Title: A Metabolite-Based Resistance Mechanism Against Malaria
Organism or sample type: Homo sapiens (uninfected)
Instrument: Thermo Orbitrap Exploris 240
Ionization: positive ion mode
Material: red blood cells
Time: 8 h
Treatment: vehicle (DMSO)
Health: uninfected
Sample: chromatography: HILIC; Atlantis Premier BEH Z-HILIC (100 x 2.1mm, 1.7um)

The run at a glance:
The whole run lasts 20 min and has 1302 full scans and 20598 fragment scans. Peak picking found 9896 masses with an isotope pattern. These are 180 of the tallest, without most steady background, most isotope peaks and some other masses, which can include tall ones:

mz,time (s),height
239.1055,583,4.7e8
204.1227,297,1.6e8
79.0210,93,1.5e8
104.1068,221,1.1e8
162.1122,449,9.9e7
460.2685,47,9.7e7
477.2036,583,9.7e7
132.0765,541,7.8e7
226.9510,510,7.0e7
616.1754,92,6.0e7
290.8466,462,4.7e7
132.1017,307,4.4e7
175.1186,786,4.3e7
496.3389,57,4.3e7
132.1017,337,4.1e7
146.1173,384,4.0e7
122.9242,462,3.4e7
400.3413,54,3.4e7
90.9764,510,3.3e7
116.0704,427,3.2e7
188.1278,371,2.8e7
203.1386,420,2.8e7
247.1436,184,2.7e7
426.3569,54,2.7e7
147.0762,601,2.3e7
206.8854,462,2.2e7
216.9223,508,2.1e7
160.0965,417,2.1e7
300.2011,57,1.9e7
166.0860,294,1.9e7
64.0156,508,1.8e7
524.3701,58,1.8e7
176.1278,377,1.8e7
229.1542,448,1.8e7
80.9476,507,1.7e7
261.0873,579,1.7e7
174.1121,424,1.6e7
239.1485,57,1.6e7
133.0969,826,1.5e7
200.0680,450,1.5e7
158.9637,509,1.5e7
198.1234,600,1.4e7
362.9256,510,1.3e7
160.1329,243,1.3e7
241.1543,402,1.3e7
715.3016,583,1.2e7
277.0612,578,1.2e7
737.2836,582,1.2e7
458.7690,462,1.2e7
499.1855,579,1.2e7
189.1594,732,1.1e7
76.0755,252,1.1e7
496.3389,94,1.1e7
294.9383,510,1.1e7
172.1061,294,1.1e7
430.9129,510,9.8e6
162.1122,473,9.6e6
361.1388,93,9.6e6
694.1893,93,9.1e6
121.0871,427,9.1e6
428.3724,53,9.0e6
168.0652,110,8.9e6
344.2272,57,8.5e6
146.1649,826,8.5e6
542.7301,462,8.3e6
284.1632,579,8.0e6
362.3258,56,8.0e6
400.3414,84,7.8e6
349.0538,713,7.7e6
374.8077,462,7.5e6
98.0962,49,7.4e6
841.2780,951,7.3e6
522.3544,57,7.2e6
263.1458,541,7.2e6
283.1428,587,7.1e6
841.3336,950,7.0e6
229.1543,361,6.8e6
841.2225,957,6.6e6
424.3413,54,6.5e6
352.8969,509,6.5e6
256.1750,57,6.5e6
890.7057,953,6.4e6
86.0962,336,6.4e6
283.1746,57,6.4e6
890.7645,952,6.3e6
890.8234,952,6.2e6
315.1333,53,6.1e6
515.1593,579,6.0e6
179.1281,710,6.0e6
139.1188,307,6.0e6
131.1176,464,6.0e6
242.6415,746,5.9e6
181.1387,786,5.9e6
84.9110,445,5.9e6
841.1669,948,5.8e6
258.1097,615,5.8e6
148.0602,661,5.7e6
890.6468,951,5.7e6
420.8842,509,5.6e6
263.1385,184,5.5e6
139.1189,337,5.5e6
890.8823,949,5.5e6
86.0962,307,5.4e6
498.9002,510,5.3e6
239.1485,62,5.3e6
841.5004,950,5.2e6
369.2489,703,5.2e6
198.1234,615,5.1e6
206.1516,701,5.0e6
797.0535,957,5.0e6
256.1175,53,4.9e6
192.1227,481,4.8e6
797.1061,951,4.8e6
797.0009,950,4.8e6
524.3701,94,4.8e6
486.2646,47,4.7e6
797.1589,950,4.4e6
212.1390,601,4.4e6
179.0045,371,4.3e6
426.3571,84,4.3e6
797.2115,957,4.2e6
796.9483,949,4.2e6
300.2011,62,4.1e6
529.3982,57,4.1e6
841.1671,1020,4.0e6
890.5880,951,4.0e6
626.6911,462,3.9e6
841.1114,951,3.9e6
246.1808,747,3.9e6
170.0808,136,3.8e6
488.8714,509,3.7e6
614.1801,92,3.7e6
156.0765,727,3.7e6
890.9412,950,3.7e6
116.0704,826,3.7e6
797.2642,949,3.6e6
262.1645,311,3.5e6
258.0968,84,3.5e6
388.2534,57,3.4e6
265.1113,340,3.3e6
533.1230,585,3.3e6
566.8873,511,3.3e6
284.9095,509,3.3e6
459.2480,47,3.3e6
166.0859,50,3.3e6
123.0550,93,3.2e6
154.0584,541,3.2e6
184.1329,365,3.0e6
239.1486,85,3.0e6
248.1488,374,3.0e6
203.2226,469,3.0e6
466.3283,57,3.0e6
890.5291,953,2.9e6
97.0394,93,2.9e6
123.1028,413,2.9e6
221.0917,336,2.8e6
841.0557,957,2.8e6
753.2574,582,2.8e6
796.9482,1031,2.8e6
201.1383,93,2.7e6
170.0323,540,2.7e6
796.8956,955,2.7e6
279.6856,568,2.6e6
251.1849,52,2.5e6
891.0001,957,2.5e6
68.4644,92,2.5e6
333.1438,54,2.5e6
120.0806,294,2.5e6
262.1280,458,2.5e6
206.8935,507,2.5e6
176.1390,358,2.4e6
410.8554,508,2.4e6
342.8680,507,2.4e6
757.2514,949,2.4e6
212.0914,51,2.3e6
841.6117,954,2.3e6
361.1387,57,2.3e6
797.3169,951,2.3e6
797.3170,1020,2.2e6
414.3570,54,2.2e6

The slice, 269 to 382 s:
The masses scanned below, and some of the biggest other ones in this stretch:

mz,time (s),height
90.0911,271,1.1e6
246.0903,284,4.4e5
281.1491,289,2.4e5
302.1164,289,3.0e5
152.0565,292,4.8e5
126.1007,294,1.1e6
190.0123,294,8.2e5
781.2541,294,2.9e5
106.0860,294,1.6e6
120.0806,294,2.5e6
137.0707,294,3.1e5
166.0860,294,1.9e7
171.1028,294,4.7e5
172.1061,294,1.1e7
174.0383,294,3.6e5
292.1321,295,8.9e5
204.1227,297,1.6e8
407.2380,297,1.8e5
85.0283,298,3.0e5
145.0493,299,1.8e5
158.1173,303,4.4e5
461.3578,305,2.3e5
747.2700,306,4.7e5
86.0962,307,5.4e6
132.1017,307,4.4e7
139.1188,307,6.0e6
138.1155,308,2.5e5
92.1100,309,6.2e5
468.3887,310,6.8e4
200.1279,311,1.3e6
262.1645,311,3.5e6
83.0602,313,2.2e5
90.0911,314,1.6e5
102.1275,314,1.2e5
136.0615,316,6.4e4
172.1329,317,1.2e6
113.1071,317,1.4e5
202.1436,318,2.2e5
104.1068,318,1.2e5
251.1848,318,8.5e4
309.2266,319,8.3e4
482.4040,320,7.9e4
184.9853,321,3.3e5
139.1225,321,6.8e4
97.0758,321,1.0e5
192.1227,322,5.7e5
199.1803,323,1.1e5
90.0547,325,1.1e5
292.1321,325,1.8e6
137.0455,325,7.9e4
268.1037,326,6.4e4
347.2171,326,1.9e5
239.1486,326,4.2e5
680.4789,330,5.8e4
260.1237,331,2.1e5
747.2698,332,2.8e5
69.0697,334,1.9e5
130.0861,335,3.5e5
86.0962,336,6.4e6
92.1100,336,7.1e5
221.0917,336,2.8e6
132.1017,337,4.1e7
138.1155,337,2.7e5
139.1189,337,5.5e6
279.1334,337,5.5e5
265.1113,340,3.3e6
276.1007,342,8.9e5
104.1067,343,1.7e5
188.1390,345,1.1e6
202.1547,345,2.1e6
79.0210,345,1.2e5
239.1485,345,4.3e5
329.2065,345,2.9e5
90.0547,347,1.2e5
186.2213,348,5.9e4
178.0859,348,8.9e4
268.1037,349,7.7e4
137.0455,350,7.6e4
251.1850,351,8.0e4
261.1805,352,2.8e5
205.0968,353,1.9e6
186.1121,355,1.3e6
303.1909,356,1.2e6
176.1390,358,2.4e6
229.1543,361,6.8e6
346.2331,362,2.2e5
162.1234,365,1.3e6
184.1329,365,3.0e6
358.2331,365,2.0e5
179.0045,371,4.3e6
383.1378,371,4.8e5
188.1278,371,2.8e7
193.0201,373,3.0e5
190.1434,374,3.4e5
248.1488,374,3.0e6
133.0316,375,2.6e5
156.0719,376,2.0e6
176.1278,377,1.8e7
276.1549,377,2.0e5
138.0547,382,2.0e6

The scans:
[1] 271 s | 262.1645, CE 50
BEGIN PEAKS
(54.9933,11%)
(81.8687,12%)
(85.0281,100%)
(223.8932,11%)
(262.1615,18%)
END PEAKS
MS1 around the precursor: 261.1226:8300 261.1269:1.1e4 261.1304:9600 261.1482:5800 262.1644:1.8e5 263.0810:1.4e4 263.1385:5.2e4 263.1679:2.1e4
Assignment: Best ion formula, uncertain: C12H24NO5+. Confidence 0.52.
Annotated peaks: 85.0281 = C4H5O2+ (loss of C8H19NO3)

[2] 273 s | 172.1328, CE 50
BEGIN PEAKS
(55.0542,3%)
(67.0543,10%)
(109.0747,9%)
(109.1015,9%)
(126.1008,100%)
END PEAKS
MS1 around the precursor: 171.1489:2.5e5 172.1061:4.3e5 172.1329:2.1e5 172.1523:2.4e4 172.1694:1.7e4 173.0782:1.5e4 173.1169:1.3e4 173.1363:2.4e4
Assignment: Ion formula C9H18NO2+; adduct and structure open. Much of the strong signal is not assigned to this ion. The spectrum may be mixed.

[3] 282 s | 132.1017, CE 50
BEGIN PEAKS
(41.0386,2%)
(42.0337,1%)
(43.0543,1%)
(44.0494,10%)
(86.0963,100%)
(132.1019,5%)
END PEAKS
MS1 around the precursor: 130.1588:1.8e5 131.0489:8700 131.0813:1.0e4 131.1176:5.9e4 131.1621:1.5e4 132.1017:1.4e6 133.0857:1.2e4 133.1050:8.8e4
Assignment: [M+H]+ of C6H13NO2; probably Leucine, CC(C)CC(N)C(=O)O or a near isomer. Confidence 0.82. Likely class: Carboxylic acids and derivatives.
Annotated peaks: 132.1019 = C6H14NO2+ precursor; 86.0963 = C5H12N+ (loss of CH2O2); 44.0494 = C2H6N+ (loss of C4H8O2)

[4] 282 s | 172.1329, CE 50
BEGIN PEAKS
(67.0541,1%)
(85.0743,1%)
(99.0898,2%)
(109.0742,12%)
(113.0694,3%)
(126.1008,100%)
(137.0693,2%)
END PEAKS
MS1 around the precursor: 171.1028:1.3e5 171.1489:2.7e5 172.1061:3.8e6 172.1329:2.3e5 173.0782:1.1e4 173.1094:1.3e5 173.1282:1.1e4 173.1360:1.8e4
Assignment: Ion formula C9H18NO2+; adduct and structure open. This scan alone may not settle the call. Much of the strong signal is not assigned to this ion. The spectrum may be mixed.

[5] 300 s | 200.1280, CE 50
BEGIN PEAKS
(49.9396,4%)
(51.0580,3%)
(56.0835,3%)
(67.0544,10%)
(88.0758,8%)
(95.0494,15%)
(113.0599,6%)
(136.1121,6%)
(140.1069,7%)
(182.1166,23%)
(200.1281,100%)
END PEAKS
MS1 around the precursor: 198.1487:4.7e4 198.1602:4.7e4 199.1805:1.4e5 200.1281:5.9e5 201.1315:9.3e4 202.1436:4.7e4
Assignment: Ion C10H18NO3+, likely [M+H]+ of C10H17NO3; structure open. Confidence 0.96.
Annotated peaks: 200.1281 = C10H18NO3+ precursor; 182.1166 = C10H16NO2+ (loss of H2O); 140.1069 = C8H14NO+ (loss of C2H4O2); 136.1121 = C9H14N+ (loss of CH2O2 + H2O); 113.0599 = C6H9O2+ (loss of C4H9NO); 95.0494 = C6H7O+ (loss of C4H11NO2); 88.0758 = C4H10NO+ (loss of C6H8O2); 67.0544 = C5H7+ (loss of C5H11NO3)

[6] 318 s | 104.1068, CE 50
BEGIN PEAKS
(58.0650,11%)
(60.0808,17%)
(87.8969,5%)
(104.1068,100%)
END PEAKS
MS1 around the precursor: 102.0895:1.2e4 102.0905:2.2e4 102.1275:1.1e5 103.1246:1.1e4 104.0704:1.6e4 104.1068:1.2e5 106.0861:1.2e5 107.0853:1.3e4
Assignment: Ion formula C5H14NO+; adduct and structure open. Confidence 0.98. Likely class: Organonitrogen compounds. This scan alone may not settle the call.
Annotated peaks: 104.1068 = C5H14NO+ precursor; 60.0808 = C3H10N+ (loss of C2H4O); 58.0650 = C3H8N+ (loss of C2H6O)

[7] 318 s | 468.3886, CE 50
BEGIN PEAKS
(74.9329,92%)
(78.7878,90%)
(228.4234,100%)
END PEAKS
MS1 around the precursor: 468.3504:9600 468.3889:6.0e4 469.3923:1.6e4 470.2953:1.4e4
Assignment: Best ion formula, uncertain: C24H54NO7+. This scan alone may not settle the call. Much of the strong signal is not assigned to this ion.

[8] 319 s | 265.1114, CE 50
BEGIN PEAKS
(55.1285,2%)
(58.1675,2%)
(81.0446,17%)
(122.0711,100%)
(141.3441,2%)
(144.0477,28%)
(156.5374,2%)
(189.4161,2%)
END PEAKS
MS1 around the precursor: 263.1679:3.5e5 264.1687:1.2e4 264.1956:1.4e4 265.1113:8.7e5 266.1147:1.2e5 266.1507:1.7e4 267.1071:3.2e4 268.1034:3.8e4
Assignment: Ion formula C12H17N4OS+; adduct and structure open. Confidence 1.00.
Annotated peaks: 144.0477 = C6H10NOS+ (loss of C6H7N3); 122.0711 = C6H8N3+ (loss of C6H9NOS); 81.0446 = C4H5N2+ (loss of C8H12N2OS)

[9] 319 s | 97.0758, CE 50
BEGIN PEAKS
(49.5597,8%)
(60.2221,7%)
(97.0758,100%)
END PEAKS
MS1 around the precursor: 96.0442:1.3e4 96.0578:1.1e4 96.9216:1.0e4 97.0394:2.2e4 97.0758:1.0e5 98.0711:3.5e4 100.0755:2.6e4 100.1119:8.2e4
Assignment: Ion formula C5H9N2+; adduct and structure open. This scan alone may not settle the call.

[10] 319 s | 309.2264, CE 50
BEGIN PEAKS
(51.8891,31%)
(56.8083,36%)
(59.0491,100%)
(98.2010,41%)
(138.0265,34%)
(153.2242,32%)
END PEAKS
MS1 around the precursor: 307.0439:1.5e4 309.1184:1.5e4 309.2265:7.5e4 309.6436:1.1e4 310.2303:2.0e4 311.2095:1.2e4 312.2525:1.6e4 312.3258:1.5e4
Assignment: Best ion formula, uncertain: C15H33O6+. This scan alone may not settle the call. Much of the strong signal is not assigned to this ion.

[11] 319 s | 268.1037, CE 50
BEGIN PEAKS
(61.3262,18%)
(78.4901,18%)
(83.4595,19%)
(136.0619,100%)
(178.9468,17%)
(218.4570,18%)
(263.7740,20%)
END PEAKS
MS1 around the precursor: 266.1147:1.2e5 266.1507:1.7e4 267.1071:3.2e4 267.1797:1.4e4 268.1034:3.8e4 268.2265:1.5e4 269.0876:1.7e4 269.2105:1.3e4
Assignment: Ion formula C10H14N5O4+; adduct and structure open. Much of the strong signal is not assigned to this ion.

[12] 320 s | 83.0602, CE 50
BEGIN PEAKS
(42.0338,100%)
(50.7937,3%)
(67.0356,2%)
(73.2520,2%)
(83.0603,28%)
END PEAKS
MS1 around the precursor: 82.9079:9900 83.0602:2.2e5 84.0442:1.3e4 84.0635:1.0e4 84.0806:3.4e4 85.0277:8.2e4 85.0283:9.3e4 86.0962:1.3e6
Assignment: Ion formula C4H7N2+; adduct and structure open. This scan alone may not settle the call. Confidence 0.98.
Annotated peaks: 83.0603 = C4H7N2+ precursor; 42.0338 = C2H4N+ (loss of C2H3N)

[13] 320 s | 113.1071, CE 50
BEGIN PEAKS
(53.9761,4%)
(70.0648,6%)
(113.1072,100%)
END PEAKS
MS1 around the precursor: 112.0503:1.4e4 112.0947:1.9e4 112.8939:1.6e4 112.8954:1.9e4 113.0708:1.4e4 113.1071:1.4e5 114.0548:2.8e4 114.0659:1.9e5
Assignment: Ion C6H13N2+, likely [M+H]+ of C6H12N2; structure open. This scan alone may not settle the call. Confidence 0.83.
Annotated peaks: 113.1072 = C6H13N2+ precursor; 70.0648 = C4H8N+ (loss of C2H5N)

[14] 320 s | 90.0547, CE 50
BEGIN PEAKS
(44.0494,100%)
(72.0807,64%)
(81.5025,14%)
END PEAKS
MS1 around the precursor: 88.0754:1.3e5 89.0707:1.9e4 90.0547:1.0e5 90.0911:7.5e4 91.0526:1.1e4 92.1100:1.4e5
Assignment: Ion C3H8NO2+, likely [M+H]+ of C3H7NO2; structure open. Confidence 0.96. Likely class: Carboxylic acids and derivatives.
Structure candidates for C3H7NO2 [M+H]+, most likely first: 0.50 Alanine, CC(N)C(=O)O; 0.13 Sarcosine, CNCC(=O)O; 0.37 something else
Annotated peaks: 44.0494 = C2H6N+ (loss of CH2O2)

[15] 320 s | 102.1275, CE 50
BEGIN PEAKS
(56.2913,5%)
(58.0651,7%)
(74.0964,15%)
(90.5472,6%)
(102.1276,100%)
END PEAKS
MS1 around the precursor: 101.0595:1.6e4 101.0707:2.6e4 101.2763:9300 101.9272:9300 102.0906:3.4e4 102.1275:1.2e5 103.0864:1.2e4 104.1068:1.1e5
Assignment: Ion C6H16N+, likely [M+H]+ of C6H15N; structure open. Confidence 0.91. Likely class: Organonitrogen compounds.
Structure candidates for C6H15N [M+H]+, most likely first: 0.45 Triethylamine, CCN(CC)CC; 0.55 something else
Annotated peaks: 102.1276 = C6H16N+ precursor; 74.0964 = C4H12N+ (loss of C2H4); 58.0651 = C3H8N+ (loss of C3H8)

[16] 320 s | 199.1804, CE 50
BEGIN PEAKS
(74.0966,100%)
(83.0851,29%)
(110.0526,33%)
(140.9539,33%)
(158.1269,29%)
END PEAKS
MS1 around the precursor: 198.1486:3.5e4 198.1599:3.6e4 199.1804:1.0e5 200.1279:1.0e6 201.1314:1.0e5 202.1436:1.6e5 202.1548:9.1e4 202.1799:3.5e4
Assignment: Ion C11H23N2O+, likely [M+H]+ of C11H22N2O; structure open. Confidence 0.85. Likely class: Organic carbonic acids and derivatives. This scan alone may not settle the call.
Structure candidates for C11H22N2O [M+H]+, most likely first: 0.34 3-cyclohexyl-1,1-diethylurea, CCN(CC)C(=O)NC1CCCCC1; 0.04 1-butyl-3-cyclohexylurea, CCCCNC(=O)NC1CCCCC1; 0.62 something else
Annotated peaks: 83.0851 = C6H11+ (loss of C5H12N2O); 74.0966 = C4H12N+ (loss of C7H11NO)

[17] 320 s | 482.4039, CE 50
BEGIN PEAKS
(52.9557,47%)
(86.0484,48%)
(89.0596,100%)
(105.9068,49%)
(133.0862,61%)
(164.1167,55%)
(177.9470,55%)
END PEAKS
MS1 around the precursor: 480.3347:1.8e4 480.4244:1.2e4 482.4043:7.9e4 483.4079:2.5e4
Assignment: Best ion formula, uncertain: C25H56NO7+. This scan alone may not settle the call. Much of the strong signal is not assigned to this ion.

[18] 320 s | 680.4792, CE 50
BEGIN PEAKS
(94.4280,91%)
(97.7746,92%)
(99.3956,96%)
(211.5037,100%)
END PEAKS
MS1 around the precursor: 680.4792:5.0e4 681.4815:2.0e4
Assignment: Best ion formula, uncertain: C42H67NO4P+. This ion alone may not settle the call. Much of the strong signal is not assigned to this ion.

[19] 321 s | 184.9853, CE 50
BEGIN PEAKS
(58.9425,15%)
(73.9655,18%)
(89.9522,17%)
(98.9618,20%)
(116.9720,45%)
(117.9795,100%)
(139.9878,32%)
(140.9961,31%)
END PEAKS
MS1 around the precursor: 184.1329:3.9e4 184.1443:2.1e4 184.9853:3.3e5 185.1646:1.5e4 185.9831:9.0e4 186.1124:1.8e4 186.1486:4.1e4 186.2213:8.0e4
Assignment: Likely inorganic or metal-containing ion. Confidence 0.80.

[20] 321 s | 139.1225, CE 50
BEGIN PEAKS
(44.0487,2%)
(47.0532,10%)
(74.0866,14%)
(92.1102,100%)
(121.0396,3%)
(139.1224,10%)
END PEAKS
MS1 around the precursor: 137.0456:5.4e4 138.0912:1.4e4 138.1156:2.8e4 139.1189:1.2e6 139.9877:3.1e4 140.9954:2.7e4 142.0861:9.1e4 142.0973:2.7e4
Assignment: Best ion formula, uncertain: C8H15N2+. This ion alone may not settle the call. Much of the strong signal is not assigned to this ion. The spectrum may be mixed.

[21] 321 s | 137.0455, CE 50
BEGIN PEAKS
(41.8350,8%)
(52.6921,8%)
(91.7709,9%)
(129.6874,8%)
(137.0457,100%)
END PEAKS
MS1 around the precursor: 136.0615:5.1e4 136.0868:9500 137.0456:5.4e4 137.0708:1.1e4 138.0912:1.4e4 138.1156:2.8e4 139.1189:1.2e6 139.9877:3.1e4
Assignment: Ion formula C5H5N4O+; adduct and structure open. This scan alone may not settle the call.

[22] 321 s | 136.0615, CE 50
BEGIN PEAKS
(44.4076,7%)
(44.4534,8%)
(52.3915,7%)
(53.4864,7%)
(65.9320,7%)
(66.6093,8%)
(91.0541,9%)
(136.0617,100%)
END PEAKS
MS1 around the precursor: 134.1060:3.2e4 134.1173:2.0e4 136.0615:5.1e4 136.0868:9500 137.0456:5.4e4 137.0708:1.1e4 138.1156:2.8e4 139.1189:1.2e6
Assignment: Ion formula C5H6N5+; adduct and structure open. This scan alone may not settle the call.

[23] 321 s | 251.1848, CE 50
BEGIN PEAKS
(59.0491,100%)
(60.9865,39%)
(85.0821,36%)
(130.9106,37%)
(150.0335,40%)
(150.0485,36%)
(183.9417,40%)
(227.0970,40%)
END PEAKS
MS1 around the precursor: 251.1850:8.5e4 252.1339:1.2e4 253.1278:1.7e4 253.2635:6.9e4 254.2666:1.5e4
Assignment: Best ion formula, uncertain: C12H27O5+. This scan alone may not settle the call. Much of the strong signal is not assigned to this ion.

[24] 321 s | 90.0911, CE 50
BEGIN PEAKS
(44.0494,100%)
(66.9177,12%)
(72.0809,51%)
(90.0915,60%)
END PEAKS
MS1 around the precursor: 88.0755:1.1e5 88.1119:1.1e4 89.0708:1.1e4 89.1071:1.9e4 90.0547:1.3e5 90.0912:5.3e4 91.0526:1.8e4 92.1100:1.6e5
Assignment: Ion C4H12NO+, likely [M+H]+ of C4H11NO; structure open. Confidence 0.88. The spectrum may be mixed.
Structure candidates for C4H11NO [M+H]+, most likely first: 0.41 Dimethylethanolamine, CN(C)CCO; 0.07 2-(ethylamino)ethanol, CCNCCO; 0.03 propan-2-yloxymethanamine, CC(C)OCN; 0.49 something else
Annotated peaks: 90.0915 = C4H12NO+ precursor; 72.0809 = C4H10N+ (loss of H2O); 44.0494 = C2H6N+ (loss of C2H6O)

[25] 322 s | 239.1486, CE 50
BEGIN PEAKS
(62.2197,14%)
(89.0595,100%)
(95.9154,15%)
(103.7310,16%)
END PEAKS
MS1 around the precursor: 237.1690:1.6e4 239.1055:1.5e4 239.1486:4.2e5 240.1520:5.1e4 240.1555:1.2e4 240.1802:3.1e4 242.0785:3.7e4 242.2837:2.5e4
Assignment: [M+H]+ of C10H22O6; best candidate, uncertain: pentaethylene glycol, OCCOCCOCCOCCOCCO. This scan alone may not settle the call. Confidence 0.55.
Structure candidates for C10H22O6 [M+H]+, most likely first: 0.55 pentaethylene glycol, OCCOCCOCCOCCOCCO; 0.45 something else
Annotated peaks: 89.0595 = C4H9O2+ (loss of C6H14O4)

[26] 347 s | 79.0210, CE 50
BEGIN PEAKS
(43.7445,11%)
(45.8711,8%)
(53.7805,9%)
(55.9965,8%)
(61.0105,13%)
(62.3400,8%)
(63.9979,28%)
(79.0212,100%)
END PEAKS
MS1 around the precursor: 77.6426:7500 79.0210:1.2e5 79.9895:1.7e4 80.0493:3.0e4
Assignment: Ion formula C2H7OS+; adduct and structure open.

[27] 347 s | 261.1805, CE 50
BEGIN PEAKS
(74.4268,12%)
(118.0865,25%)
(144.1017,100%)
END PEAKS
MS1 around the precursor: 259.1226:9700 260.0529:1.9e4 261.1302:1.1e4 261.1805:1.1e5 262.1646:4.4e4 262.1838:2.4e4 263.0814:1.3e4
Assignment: Ion formula C12H25N2O4+; adduct and structure open. Confidence 0.99.
Annotated peaks: 144.1017 = C7H14NO2+ (loss of C5H11NO2); 118.0865 = C5H12NO2+ (loss of C7H13NO2)

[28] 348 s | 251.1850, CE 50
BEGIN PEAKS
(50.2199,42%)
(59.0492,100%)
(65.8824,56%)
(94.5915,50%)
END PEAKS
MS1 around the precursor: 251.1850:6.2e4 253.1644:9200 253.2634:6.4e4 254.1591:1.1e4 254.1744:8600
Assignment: Ion formula C12H27O5+; adduct and structure open. This scan alone may not settle the call. Much of the strong signal is not assigned to this ion.

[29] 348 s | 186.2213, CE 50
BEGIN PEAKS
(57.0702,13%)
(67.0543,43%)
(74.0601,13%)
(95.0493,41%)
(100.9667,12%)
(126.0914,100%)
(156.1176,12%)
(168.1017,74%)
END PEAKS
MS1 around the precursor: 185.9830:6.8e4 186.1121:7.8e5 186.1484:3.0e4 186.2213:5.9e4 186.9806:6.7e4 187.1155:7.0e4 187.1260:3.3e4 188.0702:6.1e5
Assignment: Best ion formula, uncertain: C12H28N+. This scan alone may not settle the call. The spectrum may be mixed.

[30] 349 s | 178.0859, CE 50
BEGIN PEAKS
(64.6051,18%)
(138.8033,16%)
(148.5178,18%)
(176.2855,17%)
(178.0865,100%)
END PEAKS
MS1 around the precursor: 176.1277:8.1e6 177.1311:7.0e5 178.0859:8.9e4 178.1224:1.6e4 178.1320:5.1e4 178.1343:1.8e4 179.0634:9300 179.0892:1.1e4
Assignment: Best ion formula, uncertain: C10H12NO2+. This scan alone may not settle the call.

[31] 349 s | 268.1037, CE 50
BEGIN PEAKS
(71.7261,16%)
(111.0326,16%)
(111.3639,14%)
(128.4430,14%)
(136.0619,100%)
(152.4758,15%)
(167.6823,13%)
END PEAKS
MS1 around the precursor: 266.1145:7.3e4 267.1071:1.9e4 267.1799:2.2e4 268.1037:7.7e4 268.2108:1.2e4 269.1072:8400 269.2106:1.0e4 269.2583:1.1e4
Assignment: Ion formula C10H14N5O4+; adduct and structure open. This scan alone may not settle the call. Confidence 0.95.
Structure candidates for C10H13N5O4 [M+H]+, most likely first: 0.20 2-(hydroxymethyl)-5-(2-imino-1H-purin-9-yl)oxolane-3,4-diol, N=c1nc2c(c[nH]1)ncn2C1OC(CO)C(O)C1O; 0.06 2-(6-aminopurin-9-yl)oxane-3,4,5-triol, Nc1ncnc2c1ncn2C1OCC(O)C(O)C1O; 0.05 Adenosine, Nc1ncnc2c1ncn2C1OC(CO)C(O)C1O; 0.69 something else
Annotated peaks: 136.0619 = C5H6N5+ (loss of C5H8O4)

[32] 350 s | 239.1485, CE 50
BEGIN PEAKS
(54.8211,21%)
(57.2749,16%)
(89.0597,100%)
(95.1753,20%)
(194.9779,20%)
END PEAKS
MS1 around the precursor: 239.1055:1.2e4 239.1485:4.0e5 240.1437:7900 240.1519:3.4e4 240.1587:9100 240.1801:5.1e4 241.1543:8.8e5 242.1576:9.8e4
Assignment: [M+H]+ of C10H22O6; best candidate, uncertain: pentaethylene glycol, OCCOCCOCCOCCOCCO. This scan alone may not settle the call. Confidence 0.56.
Structure candidates for C10H22O6 [M+H]+, most likely first: 0.56 pentaethylene glycol, OCCOCCOCCOCCOCCO; 0.44 something else
Annotated peaks: 89.0597 = C4H9O2+ (loss of C6H14O4)

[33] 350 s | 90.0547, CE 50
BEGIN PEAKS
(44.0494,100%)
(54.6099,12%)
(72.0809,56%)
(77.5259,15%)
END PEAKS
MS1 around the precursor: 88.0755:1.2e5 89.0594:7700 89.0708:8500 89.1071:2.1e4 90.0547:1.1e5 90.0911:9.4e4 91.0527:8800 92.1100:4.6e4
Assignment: [M+H]+ of C3H7NO2; best candidate, uncertain: Alanine, CC(N)C(=O)O. Confidence 0.50. Likely class: Carboxylic acids and derivatives.
Structure candidates for C3H7NO2 [M+H]+, most likely first: 0.50 Alanine, CC(N)C(=O)O; 0.13 Sarcosine, CNCC(=O)O; 0.37 something else
Annotated peaks: 44.0494 = C2H6N+ (loss of CH2O2)

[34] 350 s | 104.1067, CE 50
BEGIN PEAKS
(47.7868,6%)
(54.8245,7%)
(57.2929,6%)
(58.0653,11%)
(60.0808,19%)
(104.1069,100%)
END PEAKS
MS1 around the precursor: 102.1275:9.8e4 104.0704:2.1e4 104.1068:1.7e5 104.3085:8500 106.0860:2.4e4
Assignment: C5H14NO, seen as [M]+; assigned to Choline, C[N+](C)(C)CCO. Confidence 0.93.
Structure candidates for C5H14NO [M]+, most likely first: 0.93 Choline, C[N+](C)(C)CCO; 0.07 something else
Annotated peaks: 104.1069 = C5H14NO+ precursor; 60.0808 = C3H10N+ protonated trimethylamine; 58.0653 = C3H8N+ dimethyliminium

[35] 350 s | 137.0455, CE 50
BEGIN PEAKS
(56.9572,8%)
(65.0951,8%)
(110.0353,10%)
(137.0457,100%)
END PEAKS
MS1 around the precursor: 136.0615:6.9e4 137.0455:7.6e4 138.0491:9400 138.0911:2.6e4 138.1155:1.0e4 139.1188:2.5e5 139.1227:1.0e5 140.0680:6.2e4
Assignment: Best ion formula, uncertain: C5H5N4O+.

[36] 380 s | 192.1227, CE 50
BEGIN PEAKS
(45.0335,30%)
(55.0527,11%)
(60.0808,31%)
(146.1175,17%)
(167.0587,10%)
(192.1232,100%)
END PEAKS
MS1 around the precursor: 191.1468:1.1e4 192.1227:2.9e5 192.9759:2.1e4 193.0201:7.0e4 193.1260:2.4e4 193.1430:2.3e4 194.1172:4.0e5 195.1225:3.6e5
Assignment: Ion formula C8H18NO4+; adduct and structure open. Confidence 0.98.
Annotated peaks: 192.1232 = C8H18NO4+ precursor; 146.1175 = C7H16NO2+ (loss of CH2O2); 60.0808 = C3H10N+ (loss of C5H8O4); 45.0335 = C2H5O+ (loss of C6H13NO3)

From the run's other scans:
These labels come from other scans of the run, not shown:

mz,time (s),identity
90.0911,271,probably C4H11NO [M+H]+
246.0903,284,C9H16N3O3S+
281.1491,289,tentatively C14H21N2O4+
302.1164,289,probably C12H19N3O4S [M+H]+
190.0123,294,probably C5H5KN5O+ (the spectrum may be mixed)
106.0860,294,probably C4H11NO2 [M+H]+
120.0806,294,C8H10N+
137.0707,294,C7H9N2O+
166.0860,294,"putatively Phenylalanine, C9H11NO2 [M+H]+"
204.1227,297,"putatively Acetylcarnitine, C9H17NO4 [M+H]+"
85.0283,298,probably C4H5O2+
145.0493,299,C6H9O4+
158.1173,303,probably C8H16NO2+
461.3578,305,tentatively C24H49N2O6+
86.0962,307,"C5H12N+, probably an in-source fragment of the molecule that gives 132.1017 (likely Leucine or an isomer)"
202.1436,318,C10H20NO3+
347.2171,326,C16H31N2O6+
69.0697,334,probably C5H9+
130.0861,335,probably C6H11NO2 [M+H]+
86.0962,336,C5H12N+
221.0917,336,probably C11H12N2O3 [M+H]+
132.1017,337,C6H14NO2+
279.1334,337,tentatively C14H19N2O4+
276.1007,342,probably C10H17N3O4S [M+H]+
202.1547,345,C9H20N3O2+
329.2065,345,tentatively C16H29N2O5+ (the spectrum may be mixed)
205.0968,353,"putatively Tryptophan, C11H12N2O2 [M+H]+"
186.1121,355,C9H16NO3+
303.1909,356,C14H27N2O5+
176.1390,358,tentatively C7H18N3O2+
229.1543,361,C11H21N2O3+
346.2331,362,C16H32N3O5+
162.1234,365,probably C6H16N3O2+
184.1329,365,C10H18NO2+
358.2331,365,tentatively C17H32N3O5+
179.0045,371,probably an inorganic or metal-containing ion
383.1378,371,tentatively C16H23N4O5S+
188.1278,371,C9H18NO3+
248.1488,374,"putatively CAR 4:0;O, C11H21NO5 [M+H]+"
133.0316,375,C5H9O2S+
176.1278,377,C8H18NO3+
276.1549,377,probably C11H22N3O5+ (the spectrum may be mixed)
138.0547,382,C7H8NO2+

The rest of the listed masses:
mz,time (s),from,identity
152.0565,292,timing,probably [M+H]+ of the molecule that gives 190.0123 (C5H5N5O)
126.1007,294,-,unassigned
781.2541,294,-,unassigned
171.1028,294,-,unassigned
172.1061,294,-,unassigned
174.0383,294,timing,probably [M+Na]+ of the molecule that gives 190.0123 (C5H5N5O)
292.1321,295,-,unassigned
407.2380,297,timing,probably [2M+H]+ of the molecule that gives 204.1227 (putatively Acetylcarnitine)
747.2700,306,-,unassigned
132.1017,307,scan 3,"likely Leucine or an isomer, C6H13NO2 [M+H]+"
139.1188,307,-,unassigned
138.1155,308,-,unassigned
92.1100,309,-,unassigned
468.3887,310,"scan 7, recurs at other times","tentatively C24H54NO7+ (the spectrum may be mixed) (perhaps background, or a peak's tail)"
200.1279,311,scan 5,probably C10H17NO3 [M+H]+
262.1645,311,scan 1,tentatively C12H24NO5+
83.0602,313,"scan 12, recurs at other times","probably C4H7N2+ (perhaps background, or a peak's tail)"
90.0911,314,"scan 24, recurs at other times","probably C4H11NO [M+H]+ (the spectrum may be mixed) (perhaps background, or a peak's tail)"
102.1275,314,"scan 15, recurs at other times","probably C6H15N [M+H]+ (perhaps background, or a peak's tail)"
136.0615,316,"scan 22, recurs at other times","probably C5H6N5+ (perhaps background, or a peak's tail)"
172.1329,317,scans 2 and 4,probably C9H18NO2+ (the spectrum may be mixed)
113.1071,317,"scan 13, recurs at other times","probably C6H12N2 [M+H]+ (perhaps background, or a peak's tail)"
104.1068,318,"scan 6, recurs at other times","probably C5H14NO+ (perhaps background, or a peak's tail)"
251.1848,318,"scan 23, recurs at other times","tentatively C12H27O5+ (the spectrum may be mixed) (perhaps background, or a peak's tail)"
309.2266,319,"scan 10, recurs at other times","tentatively C15H33O6+ (the spectrum may be mixed) (perhaps background, or a peak's tail)"
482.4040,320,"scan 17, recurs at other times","tentatively C25H56NO7+ (the spectrum may be mixed) (perhaps background, or a peak's tail)"
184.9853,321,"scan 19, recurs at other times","probably an inorganic or metal-containing ion (perhaps background, or a peak's tail)"
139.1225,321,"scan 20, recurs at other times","tentatively C8H15N2+ (the spectrum may be mixed) (perhaps background, or a peak's tail)"
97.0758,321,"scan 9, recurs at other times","probably C5H9N2+ (perhaps background, or a peak's tail)"
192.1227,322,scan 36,C8H18NO4+
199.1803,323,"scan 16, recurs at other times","probably C11H22N2O [M+H]+ (perhaps background, or a peak's tail)"
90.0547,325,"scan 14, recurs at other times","probably C3H7NO2 [M+H]+ (perhaps background, or a peak's tail)"
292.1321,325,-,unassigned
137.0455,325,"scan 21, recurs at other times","probably C5H5N4O+ (perhaps background, or a peak's tail)"
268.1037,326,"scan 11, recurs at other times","probably C10H14N5O4+ (the spectrum may be mixed) (perhaps background, or a peak's tail)"
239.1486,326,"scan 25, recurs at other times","tentatively pentaethylene glycol, C10H22O6 [M+H]+, usually a lab contaminant (perhaps background, or a peak's tail)"
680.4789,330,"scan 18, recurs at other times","tentatively C42H67NO4P+ (the spectrum may be mixed) (perhaps background, or a peak's tail)"
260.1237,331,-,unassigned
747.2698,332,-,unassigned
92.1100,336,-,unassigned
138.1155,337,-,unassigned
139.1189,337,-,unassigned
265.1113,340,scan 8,C12H17N4OS+
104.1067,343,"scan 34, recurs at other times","Choline, C5H14NO [M]+ (perhaps background, or a peak's tail)"
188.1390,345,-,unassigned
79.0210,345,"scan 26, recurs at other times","probably C2H7OS+ (perhaps background, or a peak's tail)"
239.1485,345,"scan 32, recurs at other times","tentatively pentaethylene glycol, C10H22O6 [M+H]+, usually a lab contaminant (perhaps background, or a peak's tail)"
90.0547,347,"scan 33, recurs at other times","tentatively Alanine, C3H7NO2 [M+H]+ (perhaps background, or a peak's tail)"
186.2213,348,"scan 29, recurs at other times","tentatively C12H28N+ (the spectrum may be mixed) (perhaps background, or a peak's tail)"
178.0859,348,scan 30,tentatively C10H12NO2+
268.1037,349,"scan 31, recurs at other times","probably C10H14N5O4+ (perhaps background, or a peak's tail)"
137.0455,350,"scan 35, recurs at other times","tentatively C5H5N4O+ (perhaps background, or a peak's tail)"
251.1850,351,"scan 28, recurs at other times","probably C12H27O5+ (the spectrum may be mixed) (perhaps background, or a peak's tail)"
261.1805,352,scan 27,C12H25N2O4+
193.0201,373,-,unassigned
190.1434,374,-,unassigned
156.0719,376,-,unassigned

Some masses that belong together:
- At 294 s, 3 masses probably come from one molecule, C5H5N5O: 190.0123 [M+K]+, 152.0565 [M+H]+ and 174.0383 [M+Na]+.
- At 297 s, 2 masses probably come from one molecule, putatively Acetylcarnitine (C9H17NO4): 204.1227 [M+H]+ and 407.2380 [2M+H]+.
- At 307 s, 2 masses probably come from one molecule, likely Leucine or an isomer (C6H13NO2): 132.1017 [M+H]+ and 86.0962 fragment.